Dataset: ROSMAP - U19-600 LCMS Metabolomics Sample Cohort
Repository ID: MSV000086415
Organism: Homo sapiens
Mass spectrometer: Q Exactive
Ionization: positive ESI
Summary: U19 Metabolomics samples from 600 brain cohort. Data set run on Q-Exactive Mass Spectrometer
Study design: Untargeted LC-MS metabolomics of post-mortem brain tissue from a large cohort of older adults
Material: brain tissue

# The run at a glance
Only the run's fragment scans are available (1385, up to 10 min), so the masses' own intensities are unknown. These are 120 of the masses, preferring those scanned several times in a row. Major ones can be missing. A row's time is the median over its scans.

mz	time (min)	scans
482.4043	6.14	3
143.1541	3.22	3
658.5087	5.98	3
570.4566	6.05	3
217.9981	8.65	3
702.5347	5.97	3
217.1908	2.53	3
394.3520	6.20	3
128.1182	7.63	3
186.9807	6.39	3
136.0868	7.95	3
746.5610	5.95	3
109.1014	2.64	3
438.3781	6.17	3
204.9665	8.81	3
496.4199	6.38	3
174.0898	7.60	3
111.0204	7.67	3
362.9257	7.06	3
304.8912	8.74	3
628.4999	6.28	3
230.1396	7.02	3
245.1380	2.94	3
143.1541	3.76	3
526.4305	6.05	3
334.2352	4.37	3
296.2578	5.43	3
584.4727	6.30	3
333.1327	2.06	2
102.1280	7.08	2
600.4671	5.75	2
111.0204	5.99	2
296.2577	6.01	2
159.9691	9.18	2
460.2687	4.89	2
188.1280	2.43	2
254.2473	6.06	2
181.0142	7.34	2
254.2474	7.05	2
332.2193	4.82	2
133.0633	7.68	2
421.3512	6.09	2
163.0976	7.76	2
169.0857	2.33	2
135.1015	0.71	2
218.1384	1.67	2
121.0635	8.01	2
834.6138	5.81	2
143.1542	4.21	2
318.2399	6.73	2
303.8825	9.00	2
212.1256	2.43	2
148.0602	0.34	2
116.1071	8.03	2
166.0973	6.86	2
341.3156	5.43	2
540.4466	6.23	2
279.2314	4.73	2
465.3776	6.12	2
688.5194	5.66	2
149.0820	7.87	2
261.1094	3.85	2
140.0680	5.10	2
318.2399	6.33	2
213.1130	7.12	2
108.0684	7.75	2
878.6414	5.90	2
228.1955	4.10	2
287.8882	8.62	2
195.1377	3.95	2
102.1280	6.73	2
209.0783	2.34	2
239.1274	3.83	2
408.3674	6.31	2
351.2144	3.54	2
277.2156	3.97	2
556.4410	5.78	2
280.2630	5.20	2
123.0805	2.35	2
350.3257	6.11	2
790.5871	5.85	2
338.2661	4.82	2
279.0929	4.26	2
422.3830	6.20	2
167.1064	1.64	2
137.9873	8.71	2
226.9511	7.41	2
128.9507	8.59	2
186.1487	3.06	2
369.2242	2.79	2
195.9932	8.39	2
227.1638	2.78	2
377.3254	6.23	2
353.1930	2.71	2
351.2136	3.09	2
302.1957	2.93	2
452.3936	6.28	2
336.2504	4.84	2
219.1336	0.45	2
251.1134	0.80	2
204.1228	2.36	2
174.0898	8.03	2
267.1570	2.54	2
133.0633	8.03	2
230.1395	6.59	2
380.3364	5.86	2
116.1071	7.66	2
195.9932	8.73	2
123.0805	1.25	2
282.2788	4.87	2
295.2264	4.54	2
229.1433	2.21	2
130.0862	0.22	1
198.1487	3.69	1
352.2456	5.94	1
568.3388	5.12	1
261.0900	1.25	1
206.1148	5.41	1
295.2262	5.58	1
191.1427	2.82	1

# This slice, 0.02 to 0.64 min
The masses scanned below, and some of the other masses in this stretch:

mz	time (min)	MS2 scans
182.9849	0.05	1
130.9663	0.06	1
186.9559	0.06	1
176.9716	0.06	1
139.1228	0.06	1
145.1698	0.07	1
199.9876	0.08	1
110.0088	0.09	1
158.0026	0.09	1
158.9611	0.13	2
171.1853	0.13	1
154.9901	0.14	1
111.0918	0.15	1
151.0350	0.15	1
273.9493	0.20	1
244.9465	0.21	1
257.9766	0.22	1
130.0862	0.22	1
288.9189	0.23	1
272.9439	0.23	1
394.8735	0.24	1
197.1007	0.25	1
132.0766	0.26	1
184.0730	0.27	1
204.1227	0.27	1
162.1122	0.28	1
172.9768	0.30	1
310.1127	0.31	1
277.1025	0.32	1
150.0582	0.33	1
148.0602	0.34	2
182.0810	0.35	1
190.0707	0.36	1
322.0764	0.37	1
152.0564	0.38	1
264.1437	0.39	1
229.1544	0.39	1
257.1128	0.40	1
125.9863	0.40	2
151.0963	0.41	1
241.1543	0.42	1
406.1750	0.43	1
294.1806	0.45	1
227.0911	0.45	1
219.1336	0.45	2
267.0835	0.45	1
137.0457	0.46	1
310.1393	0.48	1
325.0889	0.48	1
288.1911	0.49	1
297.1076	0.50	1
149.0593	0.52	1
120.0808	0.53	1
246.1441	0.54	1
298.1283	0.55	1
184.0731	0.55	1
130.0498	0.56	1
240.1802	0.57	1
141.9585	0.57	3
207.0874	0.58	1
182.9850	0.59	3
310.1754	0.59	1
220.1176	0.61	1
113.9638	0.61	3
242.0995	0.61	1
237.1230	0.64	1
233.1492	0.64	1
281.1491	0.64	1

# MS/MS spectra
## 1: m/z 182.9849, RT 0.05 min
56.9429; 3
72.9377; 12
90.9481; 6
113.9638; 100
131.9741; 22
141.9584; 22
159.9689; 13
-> Likely inorganic or metal-containing ion.

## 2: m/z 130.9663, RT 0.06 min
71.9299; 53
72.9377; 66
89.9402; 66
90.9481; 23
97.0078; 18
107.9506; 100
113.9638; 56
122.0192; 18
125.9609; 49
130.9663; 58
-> Reads as iron adduct ion (FeC2H5NO2+).

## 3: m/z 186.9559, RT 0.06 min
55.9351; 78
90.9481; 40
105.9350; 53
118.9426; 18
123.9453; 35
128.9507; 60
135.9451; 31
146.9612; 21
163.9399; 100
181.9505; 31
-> Likely inorganic or metal-containing ion.

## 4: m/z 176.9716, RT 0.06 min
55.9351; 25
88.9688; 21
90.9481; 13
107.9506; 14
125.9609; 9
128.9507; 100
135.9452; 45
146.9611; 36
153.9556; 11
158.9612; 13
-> Likely inorganic or metal-containing ion.

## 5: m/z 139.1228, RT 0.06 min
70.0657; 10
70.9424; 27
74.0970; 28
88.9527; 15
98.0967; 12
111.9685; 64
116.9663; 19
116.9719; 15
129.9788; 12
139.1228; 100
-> Best ion formula, uncertain: C8H15N2+. Another ion of the same compound would help confirm this. Much of the strong signal is not assigned to this ion.

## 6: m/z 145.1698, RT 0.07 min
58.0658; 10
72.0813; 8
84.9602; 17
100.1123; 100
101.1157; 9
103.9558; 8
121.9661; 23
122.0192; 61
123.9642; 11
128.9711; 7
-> Ion C8H21N2+, likely [M+H]+ of C8H20N2; structure open.

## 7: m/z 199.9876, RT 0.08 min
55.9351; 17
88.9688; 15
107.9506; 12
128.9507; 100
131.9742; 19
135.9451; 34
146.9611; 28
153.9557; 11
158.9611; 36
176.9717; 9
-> Likely inorganic or metal-containing ion.

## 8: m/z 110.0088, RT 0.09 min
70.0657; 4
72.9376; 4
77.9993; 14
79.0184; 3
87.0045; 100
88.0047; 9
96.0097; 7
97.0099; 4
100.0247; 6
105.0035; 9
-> Reads as magnesium adduct ion (MgC3H4NO2+).

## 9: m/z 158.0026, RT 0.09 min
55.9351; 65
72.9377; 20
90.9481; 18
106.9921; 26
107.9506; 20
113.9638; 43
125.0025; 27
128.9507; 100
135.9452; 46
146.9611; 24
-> Likely inorganic or metal-containing ion.

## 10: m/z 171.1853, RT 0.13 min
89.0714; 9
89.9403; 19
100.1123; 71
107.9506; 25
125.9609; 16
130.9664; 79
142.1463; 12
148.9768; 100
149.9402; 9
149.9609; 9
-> Best ion formula, uncertain: C10H23N2+. A better scan would help confirm this. Much of the strong signal is not assigned to this ion.

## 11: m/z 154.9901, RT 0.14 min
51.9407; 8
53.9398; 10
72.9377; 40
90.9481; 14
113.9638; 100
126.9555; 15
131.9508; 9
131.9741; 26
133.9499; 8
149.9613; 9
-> Likely inorganic or metal-containing ion.

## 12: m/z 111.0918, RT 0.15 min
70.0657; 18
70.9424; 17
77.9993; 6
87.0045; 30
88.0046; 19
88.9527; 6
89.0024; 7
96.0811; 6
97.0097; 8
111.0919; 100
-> Best ion formula, uncertain: C6H11N2+. A better scan would help confirm this.

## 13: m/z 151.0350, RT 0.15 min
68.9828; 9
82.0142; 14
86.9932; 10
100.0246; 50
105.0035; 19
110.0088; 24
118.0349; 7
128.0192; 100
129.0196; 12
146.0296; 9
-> Reads as magnesium adduct ion (MgC5H7N2O2+).

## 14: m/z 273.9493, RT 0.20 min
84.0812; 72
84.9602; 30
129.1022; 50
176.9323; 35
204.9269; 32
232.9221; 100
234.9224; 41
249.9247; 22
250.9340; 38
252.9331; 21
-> Likely inorganic or metal-containing ion.

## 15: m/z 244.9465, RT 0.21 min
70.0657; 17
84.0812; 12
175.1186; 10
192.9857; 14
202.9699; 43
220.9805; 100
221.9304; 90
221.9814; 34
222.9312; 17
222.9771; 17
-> Likely inorganic or metal-containing ion.

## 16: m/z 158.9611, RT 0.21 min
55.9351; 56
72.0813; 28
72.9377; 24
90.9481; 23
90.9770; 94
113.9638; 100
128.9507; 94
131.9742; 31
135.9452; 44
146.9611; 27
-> Likely inorganic or metal-containing ion.

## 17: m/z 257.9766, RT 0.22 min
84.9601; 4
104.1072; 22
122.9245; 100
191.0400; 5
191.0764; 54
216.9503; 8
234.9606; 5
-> Likely inorganic or metal-containing ion. A better scan would help confirm this.

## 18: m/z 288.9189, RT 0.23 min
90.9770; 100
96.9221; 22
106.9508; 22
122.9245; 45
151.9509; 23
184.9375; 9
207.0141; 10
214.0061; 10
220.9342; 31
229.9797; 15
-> Likely inorganic or metal-containing ion.

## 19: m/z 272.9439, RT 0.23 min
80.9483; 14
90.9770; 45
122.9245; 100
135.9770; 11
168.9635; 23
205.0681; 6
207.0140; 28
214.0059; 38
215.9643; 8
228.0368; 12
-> Likely inorganic or metal-containing ion.

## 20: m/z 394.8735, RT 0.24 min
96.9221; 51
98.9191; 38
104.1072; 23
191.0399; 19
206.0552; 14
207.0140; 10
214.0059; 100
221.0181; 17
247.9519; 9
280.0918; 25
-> Fragments with one fitting formula: 104.1072 C5H14NO+. Commonly read as 104.1072 (choline), though other structures fit.

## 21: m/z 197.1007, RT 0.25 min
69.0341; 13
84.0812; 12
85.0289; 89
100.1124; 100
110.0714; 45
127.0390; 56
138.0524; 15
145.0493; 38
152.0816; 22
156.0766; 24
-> Fragments with one fitting formula: 69.0341 C4H5O+.

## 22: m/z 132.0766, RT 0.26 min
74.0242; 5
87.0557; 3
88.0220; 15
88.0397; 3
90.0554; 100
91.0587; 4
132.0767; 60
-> Tentatively Creatine, CN(CC(=O)O)C(=N)N (C4H9N3O2, [M+H]+). Likely class: Carboxylic acids and derivatives.
Structure candidates for C4H9N3O2 [M+H]+, most likely first: Creatine, CN(CC(=O)O)C(=N)N 0.67; not listed 0.33
Peaks: 74.0242: C2H4NO2+ loss of C2H6N2; 90.0554: C3H8NO2+ loss of CH2N2; 132.0767: C4H10N3O2+ (precursor)

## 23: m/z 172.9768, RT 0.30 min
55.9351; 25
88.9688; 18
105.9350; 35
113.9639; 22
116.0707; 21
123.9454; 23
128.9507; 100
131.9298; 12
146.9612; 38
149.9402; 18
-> Likely inorganic or metal-containing ion.

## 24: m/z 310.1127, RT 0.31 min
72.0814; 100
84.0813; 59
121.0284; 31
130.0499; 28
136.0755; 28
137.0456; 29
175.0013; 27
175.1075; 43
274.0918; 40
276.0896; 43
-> Best ion formula, uncertain: C11H20NO9+.
Peaks: 72.0814: C4H10N+; 84.0813: C5H10N+; 121.0284: C7H5O2+; 130.0499: C5H8NO3+ loss of C6H12O6; 136.0755: C8H10NO+; 137.0456: C4H9O5+ loss of C7H11NO4; 274.0918: C11H16NO7+ loss of 2 H2O

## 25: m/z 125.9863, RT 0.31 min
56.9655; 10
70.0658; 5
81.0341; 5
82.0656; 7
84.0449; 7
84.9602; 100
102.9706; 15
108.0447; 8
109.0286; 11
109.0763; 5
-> Reads as calcium adduct ion (CaC3H4NO2+).

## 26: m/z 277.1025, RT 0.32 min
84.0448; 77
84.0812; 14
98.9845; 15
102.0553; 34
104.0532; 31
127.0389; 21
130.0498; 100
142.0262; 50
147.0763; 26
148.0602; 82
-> Tentatively .gamma.-Glutamyl-L-glutamic Acid, NC(CCC(=O)NC(CCC(=O)O)C(=O)O)C(=O)O (C10H16N2O7, [M+H]+). Likely class: Carboxylic acids and derivatives.
Structure candidates for C10H16N2O7 [M+H]+, most likely first: .gamma.-Glutamyl-L-glutamic Acid, NC(CCC(=O)NC(CCC(=O)O)C(=O)O)C(=O)O 0.58; Glu-glu, NC(CCC(=O)O)C(=O)NC(CCC(=O)O)C(=O)O 0.11; 2-[(4-amino-1-carboxy-4-oxobutyl)amino]pentanedioic acid, NC(=O)CCC(NC(CCC(=O)O)C(=O)O)C(=O)O 0.03; not listed 0.28
Peaks: 84.0448: C4H6NO+ loss of C6H11NO6; 84.0812: C5H10N+ loss of C5H7NO7; 102.0553: C4H8NO2+ loss of C6H9NO5; 127.0389: C6H7O3+ loss of C4H10N2O4; 130.0498: C5H8NO3+ loss of C5H9NO4; 142.0262: C6H6O4+•; 147.0763: C5H11N2O3+ loss of C5H6O4; 148.0602: C5H10NO4+ loss of C5H7NO3

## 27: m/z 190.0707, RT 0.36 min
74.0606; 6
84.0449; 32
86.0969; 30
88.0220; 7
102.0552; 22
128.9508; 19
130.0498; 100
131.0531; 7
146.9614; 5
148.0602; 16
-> Tentatively N-acetyl-dl-glutamic acid, CC(=O)NC(CCC(=O)O)C(=O)O (C7H11NO5, [M+H]+). Likely class: Carboxylic acids and derivatives.
Structure candidates for C7H11NO5 [M+H]+, most likely first: N-acetyl-dl-glutamic acid, CC(=O)NC(CCC(=O)O)C(=O)O 0.60; not listed 0.40
Peaks: 74.0606: C3H8NO+ loss of C4H4O4; 84.0449: C4H6NO+ loss of C3H6O4; 102.0552: C4H8NO2+ loss of C3H4O3; 130.0498: C5H8NO3+ loss of C2H4O2; 148.0602: C5H10NO4+ loss of C2H2O

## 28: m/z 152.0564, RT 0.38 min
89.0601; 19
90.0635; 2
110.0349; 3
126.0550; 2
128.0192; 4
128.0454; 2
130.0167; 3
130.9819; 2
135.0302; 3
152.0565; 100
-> Best ion formula, uncertain: C5H6N5O+.

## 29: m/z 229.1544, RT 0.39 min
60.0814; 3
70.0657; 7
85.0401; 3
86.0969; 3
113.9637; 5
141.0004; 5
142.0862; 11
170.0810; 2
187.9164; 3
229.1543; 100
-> Best ion formula, uncertain: C11H21N2O3+.
Peaks: 60.0814: C3H10N+ loss of C8H11NO3; 70.0657: C4H8N+ loss of C7H13NO3; 85.0401: C3H5N2O+ loss of C8H16O2; 86.0969: C5H12N+ loss of C6H9NO3; 142.0862: C7H12NO2+ loss of C4H9NO; 170.0810: C8H12NO3+ loss of C3H9N; 229.1543: C11H21N2O3+ (precursor)

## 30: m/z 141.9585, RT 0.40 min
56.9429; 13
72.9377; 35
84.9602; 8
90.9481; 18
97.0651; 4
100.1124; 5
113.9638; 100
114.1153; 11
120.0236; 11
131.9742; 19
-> Likely inorganic or metal-containing ion.

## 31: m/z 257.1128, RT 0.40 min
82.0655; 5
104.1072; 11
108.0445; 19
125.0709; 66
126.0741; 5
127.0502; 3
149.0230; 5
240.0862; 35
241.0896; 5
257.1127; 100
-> Tentatively 1-(beta-Ribofuranosyl)-1,4-dihydronicotinamide, NC(=O)C1=CN(C2OC(CO)C(O)C2O)C=CC1 (C11H16N2O5, [M+H]+).
Structure candidates for C11H16N2O5 [M+H]+, most likely first: 1-(beta-Ribofuranosyl)-1,4-dihydronicotinamide, NC(=O)C1=CN(C2OC(CO)C(O)C2O)C=CC1 0.52; O=C(NC1OC(CO)C(O)C1O)C1=CN=CCC1 0.04; not listed 0.44
Peaks: 82.0655: C5H8N+ loss of C6H9NO5; 104.1072: C5H14NO+ loss of C6H3NO4; 108.0445: C6H6NO+ loss of C5H11NO4; 125.0709: C6H9N2O+ loss of C5H8O4; 127.0502: C5H7N2O2+ loss of C6H10O3; 149.0230: C8H5O3+; 240.0862: C11H14NO5+ loss of NH3; 257.1127: C11H17N2O5+ (precursor)

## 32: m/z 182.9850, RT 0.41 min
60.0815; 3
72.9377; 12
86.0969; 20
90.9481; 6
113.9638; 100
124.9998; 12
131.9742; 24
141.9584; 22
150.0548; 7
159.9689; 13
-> Likely inorganic or metal-containing ion.

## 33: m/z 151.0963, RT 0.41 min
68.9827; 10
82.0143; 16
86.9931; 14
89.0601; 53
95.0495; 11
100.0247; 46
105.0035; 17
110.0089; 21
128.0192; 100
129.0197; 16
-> The ion is C6H15O4+. Much of the strong signal is not assigned to this ion.

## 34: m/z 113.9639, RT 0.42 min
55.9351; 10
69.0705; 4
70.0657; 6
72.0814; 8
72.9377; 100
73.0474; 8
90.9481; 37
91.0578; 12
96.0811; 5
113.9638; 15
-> Reads as iron adduct ion (FeC2H4NO+).

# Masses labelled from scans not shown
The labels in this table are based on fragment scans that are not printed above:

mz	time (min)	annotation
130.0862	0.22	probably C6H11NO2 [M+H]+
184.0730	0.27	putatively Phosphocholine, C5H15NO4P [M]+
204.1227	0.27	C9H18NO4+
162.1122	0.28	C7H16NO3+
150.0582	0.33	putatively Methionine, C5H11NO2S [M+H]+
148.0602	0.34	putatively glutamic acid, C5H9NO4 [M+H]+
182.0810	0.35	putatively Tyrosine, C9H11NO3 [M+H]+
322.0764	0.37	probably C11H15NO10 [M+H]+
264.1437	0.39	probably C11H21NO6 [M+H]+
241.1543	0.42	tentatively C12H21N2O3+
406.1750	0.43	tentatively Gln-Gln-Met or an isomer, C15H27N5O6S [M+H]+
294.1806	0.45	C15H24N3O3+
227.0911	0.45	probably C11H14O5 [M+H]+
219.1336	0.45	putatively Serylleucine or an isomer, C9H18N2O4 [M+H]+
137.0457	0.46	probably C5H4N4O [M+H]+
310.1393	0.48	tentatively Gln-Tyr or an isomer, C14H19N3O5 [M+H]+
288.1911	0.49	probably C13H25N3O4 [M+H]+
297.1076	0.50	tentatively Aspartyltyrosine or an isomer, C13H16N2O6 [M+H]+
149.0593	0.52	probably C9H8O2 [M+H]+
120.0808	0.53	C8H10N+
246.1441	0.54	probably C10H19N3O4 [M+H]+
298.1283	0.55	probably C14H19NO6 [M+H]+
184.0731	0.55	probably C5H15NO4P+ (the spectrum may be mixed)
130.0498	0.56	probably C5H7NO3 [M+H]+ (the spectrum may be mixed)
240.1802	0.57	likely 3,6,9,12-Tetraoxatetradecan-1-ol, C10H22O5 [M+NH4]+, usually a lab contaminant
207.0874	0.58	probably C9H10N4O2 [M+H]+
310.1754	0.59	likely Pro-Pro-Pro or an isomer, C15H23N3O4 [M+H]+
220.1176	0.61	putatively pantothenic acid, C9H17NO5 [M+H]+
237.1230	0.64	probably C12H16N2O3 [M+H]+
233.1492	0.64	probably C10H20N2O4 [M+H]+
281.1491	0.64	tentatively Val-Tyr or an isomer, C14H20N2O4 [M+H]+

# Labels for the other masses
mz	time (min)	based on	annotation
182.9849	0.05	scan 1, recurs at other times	probably an inorganic or metal-containing ion (perhaps background, or a peak's tail)
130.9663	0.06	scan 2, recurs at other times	probably an iron adduct ion (perhaps background, or a peak's tail)
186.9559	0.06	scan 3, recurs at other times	probably an inorganic or metal-containing ion (perhaps background, or a peak's tail)
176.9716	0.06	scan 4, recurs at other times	probably an inorganic or metal-containing ion (perhaps background, or a peak's tail)
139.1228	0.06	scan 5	tentatively C8H15N2+ (the spectrum may be mixed)
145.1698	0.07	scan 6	probably C8H20N2 [M+H]+
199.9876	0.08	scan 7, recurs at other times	probably an inorganic or metal-containing ion (perhaps background, or a peak's tail)
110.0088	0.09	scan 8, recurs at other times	probably a magnesium adduct ion (perhaps background, or a peak's tail)
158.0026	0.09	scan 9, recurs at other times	probably an inorganic or metal-containing ion (perhaps background, or a peak's tail)
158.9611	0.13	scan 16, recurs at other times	probably an inorganic or metal-containing ion (perhaps background, or a peak's tail)
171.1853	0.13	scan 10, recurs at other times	tentatively C10H23N2+ (the spectrum may be mixed) (perhaps background, or a peak's tail)
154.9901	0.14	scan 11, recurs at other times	probably an inorganic or metal-containing ion (perhaps background, or a peak's tail)
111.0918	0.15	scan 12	tentatively C6H11N2+
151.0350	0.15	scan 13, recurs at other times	probably a magnesium adduct ion (perhaps background, or a peak's tail)
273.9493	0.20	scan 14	probably an inorganic or metal-containing ion
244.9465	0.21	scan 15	probably an inorganic or metal-containing ion
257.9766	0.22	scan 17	probably an inorganic or metal-containing ion
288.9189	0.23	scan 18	probably an inorganic or metal-containing ion
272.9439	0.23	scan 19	probably an inorganic or metal-containing ion
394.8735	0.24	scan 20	unknown
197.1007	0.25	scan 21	unknown
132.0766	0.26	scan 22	tentatively Creatine, C4H9N3O2 [M+H]+
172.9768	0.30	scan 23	probably an inorganic or metal-containing ion
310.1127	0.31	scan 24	tentatively C11H20NO9+
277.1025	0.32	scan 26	tentatively .gamma.-Glutamyl-L-glutamic Acid, C10H16N2O7 [M+H]+
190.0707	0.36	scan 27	tentatively N-acetyl-dl-glutamic acid, C7H11NO5 [M+H]+
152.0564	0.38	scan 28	tentatively C5H6N5O+
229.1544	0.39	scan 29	tentatively C11H21N2O3+
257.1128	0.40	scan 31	tentatively 1-(beta-Ribofuranosyl)-1,4-dihydronicotinamide, C11H16N2O5 [M+H]+
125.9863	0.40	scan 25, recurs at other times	probably a calcium adduct ion (perhaps background, or a peak's tail)
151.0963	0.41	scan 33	probably C6H15O4+ (the spectrum may be mixed)
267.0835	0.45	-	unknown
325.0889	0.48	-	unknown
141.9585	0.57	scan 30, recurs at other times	probably an inorganic or metal-containing ion (perhaps background, or a peak's tail)
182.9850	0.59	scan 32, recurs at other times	probably an inorganic or metal-containing ion (perhaps background, or a peak's tail)
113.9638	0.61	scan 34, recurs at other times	probably an iron adduct ion (perhaps background, or a peak's tail)
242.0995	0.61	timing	probably [M+Na]+ of the molecule that gives 220.1176 (putatively pantothenic acid)

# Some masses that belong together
- At 0.61 min, 2 masses probably come from one molecule, putatively pantothenic acid (C9H17NO5): 220.1176 [M+H]+ and 242.0995 [M+Na]+.